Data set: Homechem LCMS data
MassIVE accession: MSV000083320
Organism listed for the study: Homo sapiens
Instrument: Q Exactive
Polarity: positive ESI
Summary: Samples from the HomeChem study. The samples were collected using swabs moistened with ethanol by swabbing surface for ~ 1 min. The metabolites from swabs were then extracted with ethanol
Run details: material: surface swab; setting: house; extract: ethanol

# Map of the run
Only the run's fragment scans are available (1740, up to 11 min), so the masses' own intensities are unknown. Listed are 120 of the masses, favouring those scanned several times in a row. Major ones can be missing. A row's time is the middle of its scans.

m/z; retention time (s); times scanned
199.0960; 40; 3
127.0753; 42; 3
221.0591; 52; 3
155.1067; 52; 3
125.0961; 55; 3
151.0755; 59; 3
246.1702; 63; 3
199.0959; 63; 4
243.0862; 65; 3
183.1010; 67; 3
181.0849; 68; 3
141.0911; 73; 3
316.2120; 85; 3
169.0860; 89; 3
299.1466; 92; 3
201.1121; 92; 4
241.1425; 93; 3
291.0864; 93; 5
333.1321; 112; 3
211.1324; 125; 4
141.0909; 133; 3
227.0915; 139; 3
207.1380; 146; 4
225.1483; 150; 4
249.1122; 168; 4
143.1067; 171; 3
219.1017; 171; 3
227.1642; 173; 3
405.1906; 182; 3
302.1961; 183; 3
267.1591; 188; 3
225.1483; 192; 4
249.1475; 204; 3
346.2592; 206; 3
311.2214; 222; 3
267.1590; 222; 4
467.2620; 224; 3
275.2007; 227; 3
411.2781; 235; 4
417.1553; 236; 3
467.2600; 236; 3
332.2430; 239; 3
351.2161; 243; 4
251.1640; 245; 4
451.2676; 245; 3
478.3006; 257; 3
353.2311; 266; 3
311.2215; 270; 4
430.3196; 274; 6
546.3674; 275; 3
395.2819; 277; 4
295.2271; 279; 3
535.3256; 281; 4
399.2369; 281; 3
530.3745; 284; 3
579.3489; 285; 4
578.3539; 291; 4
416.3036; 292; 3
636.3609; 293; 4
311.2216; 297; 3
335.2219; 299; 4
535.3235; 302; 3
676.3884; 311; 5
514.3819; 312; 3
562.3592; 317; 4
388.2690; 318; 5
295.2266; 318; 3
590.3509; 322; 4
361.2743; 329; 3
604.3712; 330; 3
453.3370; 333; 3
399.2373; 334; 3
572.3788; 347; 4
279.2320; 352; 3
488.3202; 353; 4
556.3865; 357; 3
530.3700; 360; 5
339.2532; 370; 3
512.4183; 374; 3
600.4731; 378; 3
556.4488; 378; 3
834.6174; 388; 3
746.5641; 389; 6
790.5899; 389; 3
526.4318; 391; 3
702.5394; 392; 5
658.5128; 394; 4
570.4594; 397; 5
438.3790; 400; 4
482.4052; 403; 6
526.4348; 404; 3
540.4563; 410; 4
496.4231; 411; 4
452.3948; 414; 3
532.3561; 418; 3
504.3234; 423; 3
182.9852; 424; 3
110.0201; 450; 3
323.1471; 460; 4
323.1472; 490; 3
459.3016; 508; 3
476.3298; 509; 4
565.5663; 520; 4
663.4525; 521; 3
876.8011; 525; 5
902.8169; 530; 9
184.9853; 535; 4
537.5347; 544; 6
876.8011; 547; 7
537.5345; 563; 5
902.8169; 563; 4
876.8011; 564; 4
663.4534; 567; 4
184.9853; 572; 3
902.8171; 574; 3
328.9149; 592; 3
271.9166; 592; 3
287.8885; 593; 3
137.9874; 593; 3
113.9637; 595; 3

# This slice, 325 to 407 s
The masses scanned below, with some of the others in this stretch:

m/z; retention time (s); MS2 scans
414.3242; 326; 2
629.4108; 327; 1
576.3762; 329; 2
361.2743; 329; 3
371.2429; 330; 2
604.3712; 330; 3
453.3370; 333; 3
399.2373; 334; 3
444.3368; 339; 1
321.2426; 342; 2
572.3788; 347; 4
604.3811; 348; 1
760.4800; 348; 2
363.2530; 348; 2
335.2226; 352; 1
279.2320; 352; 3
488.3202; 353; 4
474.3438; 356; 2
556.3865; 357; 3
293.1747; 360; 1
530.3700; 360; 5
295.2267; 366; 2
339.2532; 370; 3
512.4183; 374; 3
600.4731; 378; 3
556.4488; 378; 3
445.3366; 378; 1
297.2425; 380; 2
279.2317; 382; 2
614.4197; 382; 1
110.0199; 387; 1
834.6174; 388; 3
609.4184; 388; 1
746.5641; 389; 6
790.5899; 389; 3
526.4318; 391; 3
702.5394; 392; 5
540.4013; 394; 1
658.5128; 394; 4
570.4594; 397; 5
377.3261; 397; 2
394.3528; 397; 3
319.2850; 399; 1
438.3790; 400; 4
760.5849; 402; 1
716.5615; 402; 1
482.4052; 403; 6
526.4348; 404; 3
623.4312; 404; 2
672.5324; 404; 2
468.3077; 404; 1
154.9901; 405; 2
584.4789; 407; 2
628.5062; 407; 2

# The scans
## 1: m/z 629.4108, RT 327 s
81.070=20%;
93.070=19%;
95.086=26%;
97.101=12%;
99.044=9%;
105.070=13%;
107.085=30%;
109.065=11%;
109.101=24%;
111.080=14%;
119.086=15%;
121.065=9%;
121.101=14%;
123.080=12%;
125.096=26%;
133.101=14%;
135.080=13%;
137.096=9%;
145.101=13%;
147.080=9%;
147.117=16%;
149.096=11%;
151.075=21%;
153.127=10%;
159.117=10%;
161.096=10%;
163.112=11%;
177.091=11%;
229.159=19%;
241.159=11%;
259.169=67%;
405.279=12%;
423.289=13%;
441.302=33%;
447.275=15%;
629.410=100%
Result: Fragments with one fitting formula: 163.112 C11H15O+, 159.117 C12H15+, 153.127 C10H17O+, 149.096 C10H13O+, 147.117 C11H15+, 145.101 C11H13+, 137.096 C9H13O+, 133.101 C10H13+, 121.065 C8H9O+, 119.086 C9H11+, 111.080 C7H11O+, 109.101 C8H13+, 109.065 C7H9O+, 107.085 C8H11+, 105.070 C8H9+, 99.044 C5H7O2+, 97.101 C7H13+, 95.086 C7H11+, 93.070 C7H9+, 81.070 C6H9+. Formula: undetermined. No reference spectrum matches.

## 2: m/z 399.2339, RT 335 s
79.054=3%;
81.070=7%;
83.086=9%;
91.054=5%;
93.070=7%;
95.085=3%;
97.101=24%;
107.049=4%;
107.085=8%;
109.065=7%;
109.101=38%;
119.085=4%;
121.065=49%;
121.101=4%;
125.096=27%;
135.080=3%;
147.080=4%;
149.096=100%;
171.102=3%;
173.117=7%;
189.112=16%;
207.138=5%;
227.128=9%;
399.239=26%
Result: Fragments with one fitting formula: 173.117 C9H17O3+, 149.096 C10H13O+, 121.065 C8H9O+, 109.101 C8H13+, 109.065 C7H9O+, 107.085 C8H11+, 97.101 C7H13+, 93.070 C7H9+, 83.086 C6H11+, 81.070 C6H9+. Formula: undetermined. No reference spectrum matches.

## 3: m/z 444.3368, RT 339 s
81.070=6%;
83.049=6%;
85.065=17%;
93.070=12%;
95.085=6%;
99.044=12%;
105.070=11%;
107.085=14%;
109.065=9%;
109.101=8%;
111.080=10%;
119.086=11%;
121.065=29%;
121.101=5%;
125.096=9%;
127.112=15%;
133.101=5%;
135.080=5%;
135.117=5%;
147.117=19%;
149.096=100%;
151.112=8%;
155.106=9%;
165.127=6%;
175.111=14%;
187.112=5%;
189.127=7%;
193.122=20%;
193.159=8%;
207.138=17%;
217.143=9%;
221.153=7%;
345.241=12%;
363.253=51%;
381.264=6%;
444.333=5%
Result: Fragments with one fitting formula: 165.127 C11H17O+, 155.106 C9H15O2+, 151.112 C10H15O+, 149.096 C10H13O+, 147.117 C11H15+, 135.117 C10H15+, 133.101 C10H13+, 127.112 C8H15O+, 121.065 C8H9O+, 119.086 C9H11+, 111.080 C7H11O+, 109.101 C8H13+, 109.065 C7H9O+, 107.085 C8H11+, 105.070 C8H9+, 99.044 C5H7O2+, 95.085 C7H11+, 93.070 C7H9+, 85.065 C5H9O+, 83.049 C5H7O+, 81.070 C6H9+. Formula: undetermined. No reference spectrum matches.

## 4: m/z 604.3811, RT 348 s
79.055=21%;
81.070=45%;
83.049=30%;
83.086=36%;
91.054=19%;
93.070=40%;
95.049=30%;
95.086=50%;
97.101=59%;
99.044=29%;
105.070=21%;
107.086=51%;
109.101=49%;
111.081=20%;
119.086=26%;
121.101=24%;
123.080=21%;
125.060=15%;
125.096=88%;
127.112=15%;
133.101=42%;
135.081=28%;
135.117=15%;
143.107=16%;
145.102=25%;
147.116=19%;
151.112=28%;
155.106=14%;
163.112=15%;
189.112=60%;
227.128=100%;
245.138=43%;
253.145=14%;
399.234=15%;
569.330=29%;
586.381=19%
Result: Fragments with one fitting formula: 163.112 C11H15O+, 151.112 C10H15O+, 147.116 C11H15+, 145.102 C11H13+, 143.107 C8H15O2+, 135.117 C10H15+, 133.101 C10H13+, 127.112 C8H15O+, 125.060 C7H9O2+, 119.086 C9H11+, 111.081 C7H11O+, 109.101 C8H13+, 107.086 C8H11+, 105.070 C8H9+, 99.044 C5H7O2+, 97.101 C7H13+, 95.086 C7H11+, 95.049 C6H7O+, 93.070 C7H9+, 91.054 C7H7+, 83.086 C6H11+, 83.049 C5H7O+, 81.070 C6H9+, 79.055 C6H7+. Formula: undetermined. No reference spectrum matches.

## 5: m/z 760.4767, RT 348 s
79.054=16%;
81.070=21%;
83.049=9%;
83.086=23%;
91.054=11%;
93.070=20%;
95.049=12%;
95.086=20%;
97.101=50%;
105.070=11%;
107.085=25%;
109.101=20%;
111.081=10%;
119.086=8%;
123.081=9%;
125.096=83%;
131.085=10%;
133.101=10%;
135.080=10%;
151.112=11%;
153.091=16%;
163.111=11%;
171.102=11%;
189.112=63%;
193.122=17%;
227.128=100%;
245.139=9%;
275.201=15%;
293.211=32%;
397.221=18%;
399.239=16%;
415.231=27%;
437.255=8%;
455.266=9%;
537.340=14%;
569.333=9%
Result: Fragments with one fitting formula: 171.102 C9H15O3+, 163.111 C11H15O+, 153.091 C9H13O2+, 151.112 C10H15O+, 133.101 C10H13+, 131.085 C10H11+, 119.086 C9H11+, 111.081 C7H11O+, 109.101 C8H13+, 107.085 C8H11+, 105.070 C8H9+, 97.101 C7H13+, 95.086 C7H11+, 95.049 C6H7O+, 93.070 C7H9+, 91.054 C7H7+, 83.086 C6H11+, 83.049 C5H7O+, 81.070 C6H9+, 79.054 C6H7+. Formula: undetermined. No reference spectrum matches.

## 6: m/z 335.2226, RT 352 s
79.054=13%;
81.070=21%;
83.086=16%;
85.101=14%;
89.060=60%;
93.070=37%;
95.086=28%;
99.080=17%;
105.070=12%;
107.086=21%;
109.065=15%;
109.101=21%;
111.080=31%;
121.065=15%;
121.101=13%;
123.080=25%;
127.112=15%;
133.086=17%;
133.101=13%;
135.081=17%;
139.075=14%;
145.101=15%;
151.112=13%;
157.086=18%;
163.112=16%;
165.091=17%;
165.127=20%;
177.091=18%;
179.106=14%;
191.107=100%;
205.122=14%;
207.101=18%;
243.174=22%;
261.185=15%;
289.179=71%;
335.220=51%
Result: Ion C20H31O4+, likely [M+H]+ of C20H30O4; structure open. Estimated probability 0.86.
Assigned peaks:
79.054: C6H7+
81.070: C6H9+
83.086: C6H11+
85.101: C6H13+
93.070: C7H9+
95.086: C7H11+
99.080: C6H11O+
105.070: C8H9+
107.086: C8H11+
109.065: C7H9O+
109.101: C8H13+
111.080: C7H11O+
121.065: C8H9O+
127.112: C8H15O+
133.101: C10H13+
139.075: C8H11O2+
145.101: C11H13+
151.112: C10H15O+
157.086: C8H13O3+
163.112: C11H15O+
165.091: C10H13O2+
165.127: C11H17O+
177.091: C11H13O2+
179.106: C11H15O2+
191.107: C12H15O2+
205.122: C13H17O2+
207.101: C12H15O3+
243.174: C17H23O+
261.185: C17H25O2+
289.179: C18H25O3+
335.220: C20H31O4+ (precursor)

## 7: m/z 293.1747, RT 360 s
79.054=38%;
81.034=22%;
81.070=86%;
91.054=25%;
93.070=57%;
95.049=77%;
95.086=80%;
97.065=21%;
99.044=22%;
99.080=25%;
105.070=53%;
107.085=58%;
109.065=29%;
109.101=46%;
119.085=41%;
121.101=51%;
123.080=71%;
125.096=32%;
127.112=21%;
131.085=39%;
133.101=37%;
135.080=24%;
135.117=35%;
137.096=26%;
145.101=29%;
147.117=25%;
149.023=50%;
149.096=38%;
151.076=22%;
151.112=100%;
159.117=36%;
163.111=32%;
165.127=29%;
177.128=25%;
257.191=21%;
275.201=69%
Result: Ion C17H25O4+, likely [M+H]+ of C17H24O4; structure open. Estimated probability 0.76.
Assigned peaks:
79.054: C6H7+
81.034: C5H5O+
81.070: C6H9+
91.054: C7H7+
93.070: C7H9+
95.049: C6H7O+
95.086: C7H11+
97.065: C6H9O+
99.044: C5H7O2+
99.080: C6H11O+
105.070: C8H9+
107.085: C8H11+
109.065: C7H9O+
109.101: C8H13+
119.085: C9H11+
127.112: C8H15O+
131.085: C10H11+
133.101: C10H13+
135.117: C10H15+
137.096: C9H13O+
145.101: C11H13+
147.117: C11H15+
149.023: C8H5O3+
149.096: C10H13O+
151.076: C9H11O2+
151.112: C10H15O+
159.117: C12H15+
163.111: C11H15O+
165.127: C11H17O+
177.128: C12H17O+

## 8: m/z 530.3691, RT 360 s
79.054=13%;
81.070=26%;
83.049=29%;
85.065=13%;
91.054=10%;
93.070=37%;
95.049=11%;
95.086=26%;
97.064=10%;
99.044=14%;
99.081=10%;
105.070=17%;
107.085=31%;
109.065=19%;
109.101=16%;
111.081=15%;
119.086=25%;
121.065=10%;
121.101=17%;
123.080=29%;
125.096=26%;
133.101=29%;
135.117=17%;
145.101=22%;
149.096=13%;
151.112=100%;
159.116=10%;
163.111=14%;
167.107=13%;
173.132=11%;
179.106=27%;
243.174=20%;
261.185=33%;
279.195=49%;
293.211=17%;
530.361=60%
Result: Tentative formulas, best first: C28H52NO8+, score 0.82. If C28H52NO8+: assigned product ions: 293.211 C18H29O3+, 279.195 C17H27O3+, 261.185 C17H25O2+, 243.174 C17H23O+, 179.106 C11H15O2+, 173.132 C13H17+, 167.107 C10H15O2+, 163.111 C11H15O+, 159.116 C12H15+, 151.112 C10H15O+, 149.096 C10H13O+, 145.101 C11H13+, 135.117 C10H15+, 133.101 C10H13+, 121.065 C8H9O+, 119.086 C9H11+, 111.081 C7H11O+, 109.101 C8H13+, 109.065 C7H9O+, 107.085 C8H11+, 105.070 C8H9+, 99.081 C6H11O+, 99.044 C5H7O2+, 97.064 C6H9O+, 95.086 C7H11+, 95.049 C6H7O+, 93.070 C7H9+, 91.054 C7H7+, 85.065 C5H9O+, 83.049 C5H7O+, 81.070 C6H9+, 79.054 C6H7+. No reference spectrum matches. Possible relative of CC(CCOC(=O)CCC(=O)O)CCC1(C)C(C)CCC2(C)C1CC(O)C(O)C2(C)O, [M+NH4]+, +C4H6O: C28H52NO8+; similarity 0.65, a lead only.

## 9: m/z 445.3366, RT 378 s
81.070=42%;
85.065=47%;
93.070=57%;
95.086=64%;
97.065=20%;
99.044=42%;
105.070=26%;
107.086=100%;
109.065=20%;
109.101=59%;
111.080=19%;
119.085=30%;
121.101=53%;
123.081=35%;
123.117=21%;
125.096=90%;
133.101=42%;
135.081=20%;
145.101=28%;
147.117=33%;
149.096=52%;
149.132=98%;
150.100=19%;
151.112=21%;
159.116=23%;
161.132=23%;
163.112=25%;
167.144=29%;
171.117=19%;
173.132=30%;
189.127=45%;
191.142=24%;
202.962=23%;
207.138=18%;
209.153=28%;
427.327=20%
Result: Precursor loses H2O to 427.327. Fragments with one fitting formula: 173.132 C13H17+, 171.117 C13H15+, 167.144 C11H19O+, 163.112 C11H15O+, 161.132 C12H17+, 159.116 C12H15+, 151.112 C10H15O+, 149.132 C11H17+, 149.096 C10H13O+, 147.117 C11H15+, 145.101 C11H13+, 133.101 C10H13+, 123.117 C9H15+, 119.085 C9H11+, 111.080 C7H11O+, 109.101 C8H13+, 109.065 C7H9O+, 107.086 C8H11+, 105.070 C8H9+, 99.044 C5H7O2+, 97.065 C6H9O+, 95.086 C7H11+, 93.070 C7H9+, 85.065 C5H9O+, 81.070 C6H9+. Tentative formulas, best first: C22H45N4O5+, score 0.19. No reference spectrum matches.

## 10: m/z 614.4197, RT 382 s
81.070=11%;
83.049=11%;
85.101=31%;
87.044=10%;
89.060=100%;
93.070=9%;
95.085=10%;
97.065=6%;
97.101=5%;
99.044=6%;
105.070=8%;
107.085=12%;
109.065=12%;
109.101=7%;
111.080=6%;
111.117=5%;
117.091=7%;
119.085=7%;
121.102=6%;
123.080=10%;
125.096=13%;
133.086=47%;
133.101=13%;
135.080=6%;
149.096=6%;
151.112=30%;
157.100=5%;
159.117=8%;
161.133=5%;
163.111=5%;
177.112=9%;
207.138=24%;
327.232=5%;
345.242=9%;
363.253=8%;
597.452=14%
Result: Fragments with one fitting formula: 161.133 C12H17+, 159.117 C12H15+, 151.112 C10H15O+, 149.096 C10H13O+, 133.101 C10H13+, 133.086 C6H13O3+, 119.085 C9H11+, 117.091 C6H13O2+, 111.117 C8H15+, 111.080 C7H11O+, 109.101 C8H13+, 109.065 C7H9O+, 107.085 C8H11+, 105.070 C8H9+, 99.044 C5H7O2+, 97.101 C7H13+, 97.065 C6H9O+, 95.085 C7H11+, 93.070 C7H9+, 89.060 C4H9O2+, 87.044 C4H7O2+, 85.101 C6H13+, 83.049 C5H7O+, 81.070 C6H9+. Formula: undetermined. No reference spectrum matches.

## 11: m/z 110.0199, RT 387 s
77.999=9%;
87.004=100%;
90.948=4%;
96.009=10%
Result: Likely inorganic or metal-containing ion. Estimated probability 0.92.

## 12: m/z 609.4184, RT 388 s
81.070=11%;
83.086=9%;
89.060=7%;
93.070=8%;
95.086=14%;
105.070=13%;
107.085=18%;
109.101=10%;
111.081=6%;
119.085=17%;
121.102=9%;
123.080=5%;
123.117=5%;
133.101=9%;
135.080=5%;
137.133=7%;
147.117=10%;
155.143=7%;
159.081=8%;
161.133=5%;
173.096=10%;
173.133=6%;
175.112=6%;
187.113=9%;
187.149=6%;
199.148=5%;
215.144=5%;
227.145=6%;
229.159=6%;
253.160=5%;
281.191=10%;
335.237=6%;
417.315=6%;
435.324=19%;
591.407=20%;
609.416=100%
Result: Tentative composition C38H57O6+. Estimated probability 0.64.
Assigned peaks:
81.070: C6H9+
83.086: C6H11+
93.070: C7H9+
95.086: C7H11+
105.070: C8H9+
107.085: C8H11+
109.101: C8H13+
111.081: C7H11O+
119.085: C9H11+
123.117: C9H15+
133.101: C10H13+
137.133: C10H17+
147.117: C11H15+
155.143: C10H19O+
159.081: C11H11O+
161.133: C12H17+
173.096: C12H13O+
173.133: C13H17+
175.112: C12H15O+
187.113: C13H15O+
187.149: C14H19+
199.148: C15H19+
229.159: C16H21O+
253.160: C18H21O+
281.191: C20H25O+
335.237: C24H31O+
417.315: C30H41O+
435.324: C30H43O2+
609.416: C38H57O6+ (precursor)

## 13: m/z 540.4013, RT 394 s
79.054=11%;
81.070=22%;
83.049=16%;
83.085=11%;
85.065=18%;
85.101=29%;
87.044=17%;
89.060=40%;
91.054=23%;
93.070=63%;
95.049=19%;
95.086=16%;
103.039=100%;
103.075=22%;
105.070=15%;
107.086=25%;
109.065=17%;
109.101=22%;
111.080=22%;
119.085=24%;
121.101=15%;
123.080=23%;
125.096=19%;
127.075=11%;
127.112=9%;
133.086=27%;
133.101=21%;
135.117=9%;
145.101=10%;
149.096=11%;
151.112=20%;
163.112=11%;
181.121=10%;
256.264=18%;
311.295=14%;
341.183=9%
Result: Fragments with one fitting formula: 151.112 C10H15O+, 149.096 C10H13O+, 145.101 C11H13+, 135.117 C10H15+, 133.101 C10H13+, 133.086 C6H13O3+, 127.112 C8H15O+, 127.075 C7H11O2+, 119.085 C9H11+, 111.080 C7H11O+, 109.101 C8H13+, 109.065 C7H9O+, 107.086 C8H11+, 105.070 C8H9+, 103.075 C5H11O2+, 103.039 C4H7O3+, 95.086 C7H11+, 95.049 C6H7O+, 93.070 C7H9+, 91.054 C7H7+, 89.060 C4H9O2+, 87.044 C4H7O2+, 85.101 C6H13+, 85.065 C5H9O+, 83.085 C6H11+, 83.049 C5H7O+, 81.070 C6H9+, 79.054 C6H7+. Tentative formulas, best first: C29H54N3O6+, score 0.37. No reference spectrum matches.

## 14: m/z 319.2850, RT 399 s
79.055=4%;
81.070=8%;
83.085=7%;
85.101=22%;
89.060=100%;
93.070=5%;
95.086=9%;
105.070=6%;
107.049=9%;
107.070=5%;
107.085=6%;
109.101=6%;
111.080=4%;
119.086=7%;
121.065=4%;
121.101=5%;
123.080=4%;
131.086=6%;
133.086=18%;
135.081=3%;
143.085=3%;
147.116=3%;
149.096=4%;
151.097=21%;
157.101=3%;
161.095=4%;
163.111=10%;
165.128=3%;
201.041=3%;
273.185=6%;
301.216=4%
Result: Likely Triethylene Glycol Monododecyl Ether, CCCCCCCCCCCCOCCOCCOCCO or a close isomer (C18H38O4, [M+H]+). Estimated probability 0.84. Likely class: Organooxygen compounds.
Assigned peaks:
79.055: C6H7+
81.070: C6H9+
83.085: C6H11+
85.101: C6H13+
93.070: C7H9+
95.086: C7H11+
105.070: C8H9+
107.070: C4H11O3+
107.085: C8H11+
109.101: C8H13+
111.080: C7H11O+
119.086: C9H11+
151.097: C6H15O4+
Structure candidates for C18H38O4 [M+H]+, most likely first:
Triethylene Glycol Monododecyl Ether, CCCCCCCCCCCCOCCOCCOCCO 43%
something else 57%

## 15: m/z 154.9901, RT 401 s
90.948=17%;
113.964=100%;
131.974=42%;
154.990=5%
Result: Likely inorganic or metal-containing ion. Estimated probability 0.80.

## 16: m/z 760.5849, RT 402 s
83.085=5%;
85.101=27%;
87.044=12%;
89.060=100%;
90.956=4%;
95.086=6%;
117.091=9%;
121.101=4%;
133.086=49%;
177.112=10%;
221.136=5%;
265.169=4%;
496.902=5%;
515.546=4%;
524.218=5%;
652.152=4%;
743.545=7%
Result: Fragments with one fitting formula: 133.086 C6H13O3+, 117.091 C6H13O2+, 95.086 C7H11+, 89.060 C4H9O2+, 87.044 C4H7O2+, 85.101 C6H13+. Formula: undetermined. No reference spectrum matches.

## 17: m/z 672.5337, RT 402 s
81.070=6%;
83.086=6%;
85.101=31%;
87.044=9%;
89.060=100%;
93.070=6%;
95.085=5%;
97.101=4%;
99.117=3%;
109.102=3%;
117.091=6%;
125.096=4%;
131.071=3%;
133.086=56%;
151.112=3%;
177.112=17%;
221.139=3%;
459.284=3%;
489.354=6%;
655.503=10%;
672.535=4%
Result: Fragments with one fitting formula: 133.086 C6H13O3+, 117.091 C6H13O2+, 93.070 C7H9+, 89.060 C4H9O2+, 87.044 C4H7O2+, 85.101 C6H13+, 83.086 C6H11+, 81.070 C6H9+. Formula: undetermined. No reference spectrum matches.

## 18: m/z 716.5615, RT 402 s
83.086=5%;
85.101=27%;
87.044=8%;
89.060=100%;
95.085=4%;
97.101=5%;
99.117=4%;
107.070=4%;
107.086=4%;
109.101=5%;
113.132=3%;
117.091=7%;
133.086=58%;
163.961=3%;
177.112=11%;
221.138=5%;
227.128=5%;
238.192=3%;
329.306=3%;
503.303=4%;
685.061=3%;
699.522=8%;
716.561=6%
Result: Fragments with one fitting formula: 133.086 C6H13O3+, 117.091 C6H13O2+, 97.101 C7H13+, 89.060 C4H9O2+, 87.044 C4H7O2+, 85.101 C6H13+. Formula: undetermined. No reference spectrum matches.

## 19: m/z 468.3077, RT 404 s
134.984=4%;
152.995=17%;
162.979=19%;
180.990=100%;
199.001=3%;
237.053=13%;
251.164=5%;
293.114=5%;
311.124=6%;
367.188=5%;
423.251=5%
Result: Ion C22H47NO7P+, likely [M+NH4]+ of C22H43O7P; structure open. Estimated probability 0.73.
Assigned peaks:
152.995: C3H6O5P+
162.979: C4H4O5P+
180.990: C4H6O6P+
237.053: C8H14O6P+
251.164: C15H23O3+
311.124: C12H24O7P+
367.188: C16H32O7P+
423.251: C20H40O7P+

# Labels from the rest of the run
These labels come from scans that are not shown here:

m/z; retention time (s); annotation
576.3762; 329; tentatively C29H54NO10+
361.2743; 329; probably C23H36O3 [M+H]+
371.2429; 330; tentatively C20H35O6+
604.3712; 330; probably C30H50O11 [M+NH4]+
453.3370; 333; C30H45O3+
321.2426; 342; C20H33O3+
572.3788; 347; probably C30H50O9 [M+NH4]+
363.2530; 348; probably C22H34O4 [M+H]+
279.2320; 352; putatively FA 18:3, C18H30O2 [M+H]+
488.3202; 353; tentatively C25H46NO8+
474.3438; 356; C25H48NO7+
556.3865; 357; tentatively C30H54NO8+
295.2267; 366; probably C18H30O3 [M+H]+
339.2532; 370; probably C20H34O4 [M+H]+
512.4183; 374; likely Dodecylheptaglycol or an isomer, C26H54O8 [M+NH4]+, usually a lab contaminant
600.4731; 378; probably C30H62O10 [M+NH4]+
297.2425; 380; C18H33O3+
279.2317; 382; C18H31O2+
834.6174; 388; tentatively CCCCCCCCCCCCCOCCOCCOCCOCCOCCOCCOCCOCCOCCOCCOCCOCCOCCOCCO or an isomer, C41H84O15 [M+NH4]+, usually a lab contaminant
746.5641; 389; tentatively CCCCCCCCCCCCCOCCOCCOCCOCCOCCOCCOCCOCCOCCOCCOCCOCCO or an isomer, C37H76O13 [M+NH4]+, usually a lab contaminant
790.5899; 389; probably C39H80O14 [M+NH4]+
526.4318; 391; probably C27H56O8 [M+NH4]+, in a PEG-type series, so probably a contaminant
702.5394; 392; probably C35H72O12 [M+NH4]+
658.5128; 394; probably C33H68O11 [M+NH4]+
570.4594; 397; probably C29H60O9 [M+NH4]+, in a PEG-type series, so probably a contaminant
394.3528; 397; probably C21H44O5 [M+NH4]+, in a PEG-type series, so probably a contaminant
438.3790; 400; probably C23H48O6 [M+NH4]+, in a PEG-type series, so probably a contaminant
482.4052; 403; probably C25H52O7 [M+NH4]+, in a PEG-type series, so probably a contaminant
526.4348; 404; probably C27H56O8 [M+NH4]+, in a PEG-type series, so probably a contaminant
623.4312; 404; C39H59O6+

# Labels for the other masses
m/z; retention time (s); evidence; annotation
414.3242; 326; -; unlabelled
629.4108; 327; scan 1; unlabelled
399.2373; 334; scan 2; unlabelled
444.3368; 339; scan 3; unlabelled
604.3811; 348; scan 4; unlabelled
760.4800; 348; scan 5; unlabelled
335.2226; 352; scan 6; probably C20H30O4 [M+H]+
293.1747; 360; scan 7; probably C17H24O4 [M+H]+
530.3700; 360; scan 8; unlabelled
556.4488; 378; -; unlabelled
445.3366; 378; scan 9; unlabelled
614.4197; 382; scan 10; unlabelled
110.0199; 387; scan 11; probably an inorganic or metal-containing ion
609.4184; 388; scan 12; tentatively C38H57O6+
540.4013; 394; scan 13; unlabelled
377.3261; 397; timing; probably [M+H]+ of the molecule that gives 394.3528 (C21H44O5), in a PEG-type series, so probably a contaminant
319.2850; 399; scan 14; likely Triethylene Glycol Monododecyl Ether or an isomer, C18H38O4 [M+H]+, usually a lab contaminant
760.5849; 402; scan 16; unlabelled
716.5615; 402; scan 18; unlabelled
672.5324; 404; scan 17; unlabelled
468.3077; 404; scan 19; probably C22H43O7P [M+NH4]+
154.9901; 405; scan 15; probably an inorganic or metal-containing ion
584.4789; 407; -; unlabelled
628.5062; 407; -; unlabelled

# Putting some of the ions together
- At 397 s, 2 masses probably come from one molecule, C21H44O5, in a PEG-type series, so probably a contaminant: 394.3528 [M+NH4]+ and 377.3261 [M+H]+.